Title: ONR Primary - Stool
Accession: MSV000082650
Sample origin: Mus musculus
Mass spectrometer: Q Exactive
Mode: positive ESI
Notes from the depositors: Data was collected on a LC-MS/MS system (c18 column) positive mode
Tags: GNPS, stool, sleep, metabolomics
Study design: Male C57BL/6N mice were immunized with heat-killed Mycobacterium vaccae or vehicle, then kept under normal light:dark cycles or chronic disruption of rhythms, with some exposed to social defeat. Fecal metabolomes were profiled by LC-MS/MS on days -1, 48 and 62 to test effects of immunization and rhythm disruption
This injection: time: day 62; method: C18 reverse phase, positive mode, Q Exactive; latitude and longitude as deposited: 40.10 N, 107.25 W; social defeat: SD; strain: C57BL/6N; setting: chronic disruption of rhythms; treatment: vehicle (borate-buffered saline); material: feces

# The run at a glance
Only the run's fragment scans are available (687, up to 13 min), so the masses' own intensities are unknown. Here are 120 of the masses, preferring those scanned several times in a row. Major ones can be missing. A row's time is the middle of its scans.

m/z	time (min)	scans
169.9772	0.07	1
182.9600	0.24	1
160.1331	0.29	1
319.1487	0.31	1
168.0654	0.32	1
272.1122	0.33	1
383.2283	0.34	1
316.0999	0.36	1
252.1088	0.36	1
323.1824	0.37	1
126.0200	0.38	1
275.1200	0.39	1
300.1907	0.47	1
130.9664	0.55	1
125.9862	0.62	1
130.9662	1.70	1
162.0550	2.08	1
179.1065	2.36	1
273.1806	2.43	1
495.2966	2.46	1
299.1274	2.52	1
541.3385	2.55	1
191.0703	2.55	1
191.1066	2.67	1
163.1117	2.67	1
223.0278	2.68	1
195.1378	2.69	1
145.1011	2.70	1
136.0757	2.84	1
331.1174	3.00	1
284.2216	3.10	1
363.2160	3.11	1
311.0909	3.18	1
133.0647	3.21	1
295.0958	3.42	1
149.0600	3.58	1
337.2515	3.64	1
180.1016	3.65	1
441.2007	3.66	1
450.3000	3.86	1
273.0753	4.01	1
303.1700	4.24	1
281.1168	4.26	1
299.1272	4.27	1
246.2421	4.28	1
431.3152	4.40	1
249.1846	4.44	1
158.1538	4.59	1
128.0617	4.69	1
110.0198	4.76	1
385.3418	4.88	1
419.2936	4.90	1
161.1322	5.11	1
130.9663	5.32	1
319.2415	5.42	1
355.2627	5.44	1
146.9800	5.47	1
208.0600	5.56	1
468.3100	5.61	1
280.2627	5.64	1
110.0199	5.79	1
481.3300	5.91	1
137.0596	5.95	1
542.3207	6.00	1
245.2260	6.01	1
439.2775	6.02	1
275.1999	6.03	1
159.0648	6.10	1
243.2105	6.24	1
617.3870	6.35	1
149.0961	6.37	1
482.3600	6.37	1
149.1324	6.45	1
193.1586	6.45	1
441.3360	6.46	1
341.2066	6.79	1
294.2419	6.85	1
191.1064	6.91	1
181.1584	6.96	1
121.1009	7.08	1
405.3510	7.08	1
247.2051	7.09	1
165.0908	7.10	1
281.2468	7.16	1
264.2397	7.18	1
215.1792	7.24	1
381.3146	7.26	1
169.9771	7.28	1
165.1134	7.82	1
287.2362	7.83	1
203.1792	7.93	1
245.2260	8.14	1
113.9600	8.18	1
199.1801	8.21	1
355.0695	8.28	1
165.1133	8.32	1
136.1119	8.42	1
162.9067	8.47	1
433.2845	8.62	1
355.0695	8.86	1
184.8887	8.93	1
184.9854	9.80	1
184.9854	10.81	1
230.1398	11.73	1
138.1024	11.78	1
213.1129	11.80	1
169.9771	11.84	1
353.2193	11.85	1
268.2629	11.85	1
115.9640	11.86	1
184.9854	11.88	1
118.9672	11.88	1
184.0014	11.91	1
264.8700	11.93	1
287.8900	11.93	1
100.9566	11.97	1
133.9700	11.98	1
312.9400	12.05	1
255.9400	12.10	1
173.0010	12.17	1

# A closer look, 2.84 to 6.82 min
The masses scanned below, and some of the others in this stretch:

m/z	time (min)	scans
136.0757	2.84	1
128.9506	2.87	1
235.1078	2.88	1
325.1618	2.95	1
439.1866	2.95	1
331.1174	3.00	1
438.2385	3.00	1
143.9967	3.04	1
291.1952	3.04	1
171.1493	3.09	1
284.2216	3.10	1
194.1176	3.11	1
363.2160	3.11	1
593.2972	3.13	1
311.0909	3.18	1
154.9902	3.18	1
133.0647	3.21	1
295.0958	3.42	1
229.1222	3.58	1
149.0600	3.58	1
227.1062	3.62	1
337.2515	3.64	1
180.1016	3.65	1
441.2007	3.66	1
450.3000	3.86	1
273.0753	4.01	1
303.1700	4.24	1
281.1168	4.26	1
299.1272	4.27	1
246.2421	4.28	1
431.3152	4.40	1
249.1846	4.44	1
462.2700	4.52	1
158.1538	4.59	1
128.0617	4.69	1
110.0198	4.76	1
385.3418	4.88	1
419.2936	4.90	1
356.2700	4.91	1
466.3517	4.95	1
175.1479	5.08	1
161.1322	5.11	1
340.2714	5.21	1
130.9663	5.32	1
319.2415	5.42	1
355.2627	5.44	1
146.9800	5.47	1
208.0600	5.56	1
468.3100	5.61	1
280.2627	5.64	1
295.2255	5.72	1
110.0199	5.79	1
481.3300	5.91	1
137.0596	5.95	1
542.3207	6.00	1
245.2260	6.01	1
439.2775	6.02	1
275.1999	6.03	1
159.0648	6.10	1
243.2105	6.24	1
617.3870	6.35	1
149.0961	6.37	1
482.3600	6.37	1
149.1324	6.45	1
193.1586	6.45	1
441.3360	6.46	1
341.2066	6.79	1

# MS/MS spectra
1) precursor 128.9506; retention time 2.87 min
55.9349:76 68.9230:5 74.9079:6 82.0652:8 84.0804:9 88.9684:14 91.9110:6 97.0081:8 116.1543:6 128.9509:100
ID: Reads as inorganic or metal-containing ion.

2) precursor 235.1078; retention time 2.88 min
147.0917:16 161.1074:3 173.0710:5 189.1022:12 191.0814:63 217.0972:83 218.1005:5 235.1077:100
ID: Tentatively 4-(2-hydroxyethyl)-6,7-dimethyl-1H-quinoxaline-2,3-dione, Cc1cc2[nH]c(=O)c(=O)n(CCO)c2cc1C (C12H14N2O3, [M+H]+).
Peak formulas, by exact mass: 147.0917 C9H11N2+ loss of C3H4O3; 161.1074 C10H13N2+ loss of C2H2O3; 173.0710 C10H9N2O+ loss of C2H6O2; 189.1022 C11H13N2O+ loss of CH2O2; 191.0814 C10H11N2O2+ loss of C2H4O; 217.0972 C12H13N2O2+ loss of H2O; 235.1077 C12H15N2O3+ (precursor)
Structure candidates for C12H14N2O3 [M+H]+, most likely first: 4-(2-hydroxyethyl)-6,7-dimethyl-1H-quinoxaline-2,3-dione, Cc1cc2[nH]c(=O)c(=O)n(CCO)c2cc1C, p=56%; not listed, p=44%

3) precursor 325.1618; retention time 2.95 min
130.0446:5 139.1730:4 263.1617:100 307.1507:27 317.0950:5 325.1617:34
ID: Tentative composition C15H26NaO6+.
Peak formulas, by exact mass: 263.1617 C14H24NaO3+ loss of CH2O3; 307.1507 C15H24NaO5+ loss of H2O; 325.1617 C15H26NaO6+ (precursor)

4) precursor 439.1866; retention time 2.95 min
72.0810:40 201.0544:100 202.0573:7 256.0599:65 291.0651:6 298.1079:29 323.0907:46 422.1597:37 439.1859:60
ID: C24H27N2O6+; most likely C24H26N2O6 as [M+H]+. No structure assigned.
Peak formulas, by exact mass: 72.0810 C4H10N+; 201.0544 C12H9O3+; 256.0599 C14H10NO4+ loss of C10H17NO2; 291.0651 C18H11O4+ loss of C6H16N2O2; 298.1079 C17H16NO4+ loss of C7H11NO2; 323.0907 C19H15O5+ loss of C5H12N2O; 422.1597 C24H24NO6+ loss of NH3; 439.1859 C24H27N2O6+ (precursor)

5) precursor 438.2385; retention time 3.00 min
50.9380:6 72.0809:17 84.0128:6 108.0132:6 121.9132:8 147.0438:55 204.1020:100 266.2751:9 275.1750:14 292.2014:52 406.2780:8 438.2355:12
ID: Likely Dicoumaroyl Spermidine, O=C(C=Cc1ccc(O)cc1)NCCCCNCCCNC(=O)C=Cc1ccc(O)cc1 (C25H31N3O4, [M+H]+).
Peak formulas, by exact mass: 72.0809 C4H10N+; 147.0438 C9H7O2+ coumaroyl acylium; 204.1020 C12H14NO2+; 275.1750 C16H23N2O2+ loss of C9H9NO2; 292.2014 C16H26N3O2+ loss of C9H6O2; 438.2355 C25H32N3O4+ (precursor)
Structure candidates for C25H31N3O4 [M+H]+, most likely first: Dicoumaroyl Spermidine, O=C(C=Cc1ccc(O)cc1)NCCCCNCCCNC(=O)C=Cc1ccc(O)cc1, p=74%; O=C1CC(c2ccc(O)cc2)NCCCN(C(=O)C=Cc2ccc(O)cc2)CCCCN1, p=7%; not listed, p=19%

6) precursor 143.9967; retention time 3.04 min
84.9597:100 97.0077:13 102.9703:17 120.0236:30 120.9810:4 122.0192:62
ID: Reads as inorganic or metal-containing ion. This scan alone may not settle the call.

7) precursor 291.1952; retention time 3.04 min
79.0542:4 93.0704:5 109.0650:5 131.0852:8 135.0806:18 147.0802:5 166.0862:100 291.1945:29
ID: Tentative composition C18H27O3+. Much of the strong signal is not assigned to this ion.

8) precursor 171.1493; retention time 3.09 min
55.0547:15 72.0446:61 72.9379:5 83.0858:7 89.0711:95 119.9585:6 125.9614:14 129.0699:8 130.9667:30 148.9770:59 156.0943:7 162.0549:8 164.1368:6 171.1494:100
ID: Tentatively 3-Cyclohexyl-1,1-dimethylurea, CN(C)C(=O)NC1CCCCC1 or a related isomer (C9H18N2O, [M+H]+).
Peak formulas, by exact mass: 55.0547 C4H7+ loss of C5H12N2O; 72.0446 C3H6NO+ loss of C6H13N; 83.0858 C6H11+ loss of C3H8N2O; 89.0711 C3H9N2O+ loss of C6H10; 171.1494 C9H19N2O+ (precursor)
Structure candidates for C9H18N2O [M+H]+, most likely first: 3-Cyclohexyl-1,1-dimethylurea, CN(C)C(=O)NC1CCCCC1, p=46%; not listed, p=54%

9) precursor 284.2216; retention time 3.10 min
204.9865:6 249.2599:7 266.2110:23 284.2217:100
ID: C16H30NO3+; most likely C16H29NO3 as [M+H]+. No structure assigned.
Peak formulas, by exact mass: 266.2110 C16H28NO2+ loss of H2O; 284.2217 C16H30NO3+ (precursor)

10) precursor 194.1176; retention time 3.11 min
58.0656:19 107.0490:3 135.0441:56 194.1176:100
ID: Tentatively (4-carboxyphenyl)methyl-trimethylazanium, C[N+](C)(C)Cc1ccc(C(=O)O)cc1 (C11H16NO2, [M]+).
Peak formulas, by exact mass: 58.0656 C3H8N+ loss of C8H8O2; 107.0490 C7H7O+ loss of C4H9NO; 135.0441 C8H7O2+ loss of C3H9N; 194.1176 C11H16NO2+ (precursor)
Structure candidates for C11H16NO2 [M]+, most likely first: (4-carboxyphenyl)methyl-trimethylazanium, C[N+](C)(C)Cc1ccc(C(=O)O)cc1, p=58%; (3-carboxyphenyl)methyl-trimethylazanium, C[N+](C)(C)Cc1cccc(C(=O)O)c1, p=6%; not listed, p=36%

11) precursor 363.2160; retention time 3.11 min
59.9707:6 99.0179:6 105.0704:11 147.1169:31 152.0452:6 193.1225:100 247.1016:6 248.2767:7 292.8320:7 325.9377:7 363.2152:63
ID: C21H31O5+; most likely C21H30O5 as [M+H]+. No structure assigned.
Peak formulas, by exact mass: 105.0704 C8H9+; 147.1169 C11H15+; 193.1225 C12H17O2+ loss of C9H14O3; 363.2152 C21H31O5+ (precursor)

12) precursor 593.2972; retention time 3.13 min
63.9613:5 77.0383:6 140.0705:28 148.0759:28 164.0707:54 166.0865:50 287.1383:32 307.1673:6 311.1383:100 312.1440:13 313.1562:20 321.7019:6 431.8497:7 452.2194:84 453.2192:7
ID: C32H41N4O7+; most likely C32H40N4O7 as [M+H]+. No structure assigned. Likely class: Tetrapyrroles and derivatives.
Peak formulas, by exact mass: 77.0383 C6H5+; 140.0705 C7H10NO2+; 148.0759 C9H10NO+; 164.0707 C9H10NO2+; 166.0865 C9H12NO2+; 287.1383 C16H19N2O3+; 311.1383 C18H19N2O3+; 313.1562 C21H19N3+•; 453.2192 C29H29N2O3+

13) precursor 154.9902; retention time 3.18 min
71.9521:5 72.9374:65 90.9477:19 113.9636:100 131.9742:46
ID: Reads as inorganic or metal-containing ion.

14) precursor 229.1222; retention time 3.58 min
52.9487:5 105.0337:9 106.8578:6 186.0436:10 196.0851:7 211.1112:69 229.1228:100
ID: C15H17O2+; most likely C15H16O2 as [M+H]+. No structure assigned.
Peak formulas, by exact mass: 105.0337 C7H5O+ loss of C8H12O; 211.1112 C15H15O+ loss of H2O; 229.1228 C15H17O2+ (precursor)

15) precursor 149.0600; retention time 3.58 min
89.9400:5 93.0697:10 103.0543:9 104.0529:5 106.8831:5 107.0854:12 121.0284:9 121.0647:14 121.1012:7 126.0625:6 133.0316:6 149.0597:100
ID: Ion formula C9H9O2+; adduct and structure open. This scan alone may not settle the call.

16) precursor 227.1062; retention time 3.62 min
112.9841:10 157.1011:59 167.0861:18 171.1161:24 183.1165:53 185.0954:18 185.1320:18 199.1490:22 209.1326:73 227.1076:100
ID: Mass differences fit C2H2O to 185.0954, CO2 to 183.1165, C2H4O2 to 167.0861. Fragments with one fitting formula: 171.1161 C13H15+, 167.0861 C13H11+, 157.1011 C12H13+. No confident formula. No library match.

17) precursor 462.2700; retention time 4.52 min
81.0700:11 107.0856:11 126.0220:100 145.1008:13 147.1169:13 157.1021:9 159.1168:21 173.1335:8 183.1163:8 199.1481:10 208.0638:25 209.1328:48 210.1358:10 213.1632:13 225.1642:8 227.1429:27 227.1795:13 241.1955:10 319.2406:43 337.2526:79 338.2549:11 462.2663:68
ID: Fragments with one fitting formula: 159.1168 C12H15+, 147.1169 C11H15+, 145.1008 C11H13+, 107.0856 C8H11+, 81.0700 C6H9+. No confident formula. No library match.

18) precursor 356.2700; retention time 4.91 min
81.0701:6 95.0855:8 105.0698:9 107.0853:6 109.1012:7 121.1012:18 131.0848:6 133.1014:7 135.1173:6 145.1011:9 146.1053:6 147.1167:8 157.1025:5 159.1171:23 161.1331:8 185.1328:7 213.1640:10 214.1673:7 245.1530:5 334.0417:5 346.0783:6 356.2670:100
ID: Fragments with one fitting formula: 161.1331 C12H17+, 159.1171 C12H15+, 147.1167 C11H15+, 145.1011 C11H13+, 135.1173 C10H15+, 133.1014 C10H13+, 121.1012 C9H13+, 109.1012 C8H13+, 107.0853 C8H11+, 105.0698 C8H9+, 95.0855 C7H11+, 81.0701 C6H9+. No confident formula. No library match.

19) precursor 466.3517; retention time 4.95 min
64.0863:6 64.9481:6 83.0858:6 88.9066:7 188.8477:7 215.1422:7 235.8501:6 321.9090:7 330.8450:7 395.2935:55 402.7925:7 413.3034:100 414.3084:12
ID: C27H48NO5+; most likely C27H44O5 as [M+NH4]+. No structure assigned. This scan alone may not settle the call.
Peak formulas, by exact mass: 83.0858 C6H11+; 215.1422 C15H19O+; 395.2935 C27H39O2+; 413.3034 C27H41O3+ loss of 2 H2O + NH3
Structure candidates for C27H44O5 [M+NH4]+, most likely first: 7beta,12alpha-Dihydroxy-3-oxo-5beta-cholestan-26-oic acid, CC(CCCC(C)C1CCC2C3C(O)CC4CC(=O)CCC4(C)C3CC(O)C12C)C(=O)O, p=12%; not listed, p=88%

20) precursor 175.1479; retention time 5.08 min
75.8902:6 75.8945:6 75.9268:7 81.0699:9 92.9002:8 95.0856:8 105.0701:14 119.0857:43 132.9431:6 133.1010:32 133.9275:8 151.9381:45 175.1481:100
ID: Ion formula C13H19+; adduct and structure open.
Peak formulas, by exact mass: 81.0699 C6H9+ loss of C7H10; 95.0856 C7H11+ loss of C6H8; 105.0701 C8H9+ loss of C5H10; 119.0857 C9H11+ loss of C4H8; 133.1010 C10H13+ loss of C3H6; 175.1481 C13H19+ (precursor)

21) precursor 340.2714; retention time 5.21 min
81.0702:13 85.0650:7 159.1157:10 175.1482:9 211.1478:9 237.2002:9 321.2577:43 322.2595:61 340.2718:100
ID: Ion formula C24H35O+; adduct and structure open. What was isolated is the M+1 isotope of that ion.

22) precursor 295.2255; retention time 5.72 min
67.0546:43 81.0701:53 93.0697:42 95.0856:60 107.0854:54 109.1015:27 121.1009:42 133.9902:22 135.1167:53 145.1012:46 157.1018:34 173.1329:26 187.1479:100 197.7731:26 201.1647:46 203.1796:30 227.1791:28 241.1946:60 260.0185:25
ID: Tentative composition C18H31O3+. This scan alone may not settle the call.
Peak formulas, by exact mass: 67.0546 C5H7+; 81.0701 C6H9+; 93.0697 C7H9+; 95.0856 C7H11+; 107.0854 C8H11+ loss of C10H20O3; 109.1015 C8H13+ loss of C10H18O3; 121.1009 C9H13+ loss of C9H18O3; 135.1167 C10H15+ loss of C8H16O3; 145.1012 C11H13+; 157.1018 C12H13+; 201.1647 C15H21+; 203.1796 C15H23+ loss of C3H8O3; 227.1791 C17H23+; 241.1946 C18H25+ loss of 3 H2O

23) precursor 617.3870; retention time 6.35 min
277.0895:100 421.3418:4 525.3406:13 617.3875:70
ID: Tentative composition C30H58NaO11+.
Peak formulas, by exact mass: 277.0895 C9H18NaO8+; 617.3875 C30H58NaO11+ (precursor)

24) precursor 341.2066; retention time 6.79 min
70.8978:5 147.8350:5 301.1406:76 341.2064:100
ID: Ion formula C17H29N2O5+; adduct and structure open. This scan alone may not settle the call.

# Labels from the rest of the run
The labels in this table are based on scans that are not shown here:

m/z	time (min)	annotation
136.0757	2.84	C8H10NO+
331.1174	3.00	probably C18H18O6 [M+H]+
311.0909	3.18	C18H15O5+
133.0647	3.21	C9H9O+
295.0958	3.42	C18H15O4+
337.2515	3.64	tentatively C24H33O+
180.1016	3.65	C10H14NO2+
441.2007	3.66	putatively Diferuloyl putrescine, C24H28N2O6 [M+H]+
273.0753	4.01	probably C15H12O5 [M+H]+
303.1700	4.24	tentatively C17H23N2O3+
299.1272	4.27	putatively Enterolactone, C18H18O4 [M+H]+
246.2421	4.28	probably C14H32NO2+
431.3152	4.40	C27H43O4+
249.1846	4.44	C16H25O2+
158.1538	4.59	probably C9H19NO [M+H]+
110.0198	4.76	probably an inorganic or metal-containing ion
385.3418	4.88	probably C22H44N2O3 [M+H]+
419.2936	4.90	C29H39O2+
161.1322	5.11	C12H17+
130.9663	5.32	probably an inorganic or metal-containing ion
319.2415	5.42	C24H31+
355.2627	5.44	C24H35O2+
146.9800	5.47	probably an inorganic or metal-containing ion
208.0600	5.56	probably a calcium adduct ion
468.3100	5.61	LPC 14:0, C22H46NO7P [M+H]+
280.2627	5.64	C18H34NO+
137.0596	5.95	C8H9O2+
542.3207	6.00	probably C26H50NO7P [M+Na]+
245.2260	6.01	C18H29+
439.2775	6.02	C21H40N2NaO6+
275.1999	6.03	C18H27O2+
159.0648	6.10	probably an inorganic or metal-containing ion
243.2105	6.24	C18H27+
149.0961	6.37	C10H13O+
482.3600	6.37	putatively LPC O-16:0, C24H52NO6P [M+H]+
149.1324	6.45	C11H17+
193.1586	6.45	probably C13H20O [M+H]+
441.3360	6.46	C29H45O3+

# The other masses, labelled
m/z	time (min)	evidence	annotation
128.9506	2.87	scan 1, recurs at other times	probably an inorganic or metal-containing ion (perhaps background, or a peak's tail)
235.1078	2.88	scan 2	tentatively 4-(2-hydroxyethyl)-6,7-dimethyl-1H-quinoxaline-2,3-dione, C12H14N2O3 [M+H]+
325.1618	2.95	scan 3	tentatively C15H26NaO6+
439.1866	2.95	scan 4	probably C24H26N2O6 [M+H]+
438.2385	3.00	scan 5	likely Dicoumaroyl Spermidine, C25H31N3O4 [M+H]+
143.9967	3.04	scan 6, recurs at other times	probably an inorganic or metal-containing ion (perhaps background, or a peak's tail)
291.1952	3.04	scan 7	tentatively C18H27O3+ (the spectrum may be mixed)
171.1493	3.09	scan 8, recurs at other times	tentatively 3-Cyclohexyl-1,1-dimethylurea or an isomer, C9H18N2O [M+H]+ (perhaps background, or a peak's tail)
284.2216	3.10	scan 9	probably C16H29NO3 [M+H]+
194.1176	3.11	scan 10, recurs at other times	tentatively (4-carboxyphenyl)methyl-trimethylazanium, C11H16NO2 [M]+, usually a lab contaminant (perhaps background, or a peak's tail)
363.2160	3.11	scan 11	probably C21H30O5 [M+H]+
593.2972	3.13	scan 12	probably C32H40N4O7 [M+H]+
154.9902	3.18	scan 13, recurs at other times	probably an inorganic or metal-containing ion (perhaps background, or a peak's tail)
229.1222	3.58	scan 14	probably C15H16O2 [M+H]+
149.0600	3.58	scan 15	probably C9H9O2+
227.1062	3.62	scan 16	unknown
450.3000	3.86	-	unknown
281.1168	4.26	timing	probably [M+H-H2O]+ of the molecule that gives 299.1272 (putatively Enterolactone)
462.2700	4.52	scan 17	unknown
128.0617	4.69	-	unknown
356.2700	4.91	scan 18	unknown
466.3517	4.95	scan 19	probably C27H44O5 [M+NH4]+
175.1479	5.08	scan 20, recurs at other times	C13H19+ (perhaps background, or a peak's tail)
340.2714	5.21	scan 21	perhaps an isotope peak of C24H35O+
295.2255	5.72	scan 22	tentatively C18H31O3+
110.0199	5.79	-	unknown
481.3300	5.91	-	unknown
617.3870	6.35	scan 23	tentatively C30H58NaO11+
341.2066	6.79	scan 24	probably C17H29N2O5+

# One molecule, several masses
- At 4.27 min, 2 masses probably come from one molecule, putatively Enterolactone (C18H18O4): 299.1272 [M+H]+ and 281.1168 [M+H-H2O]+.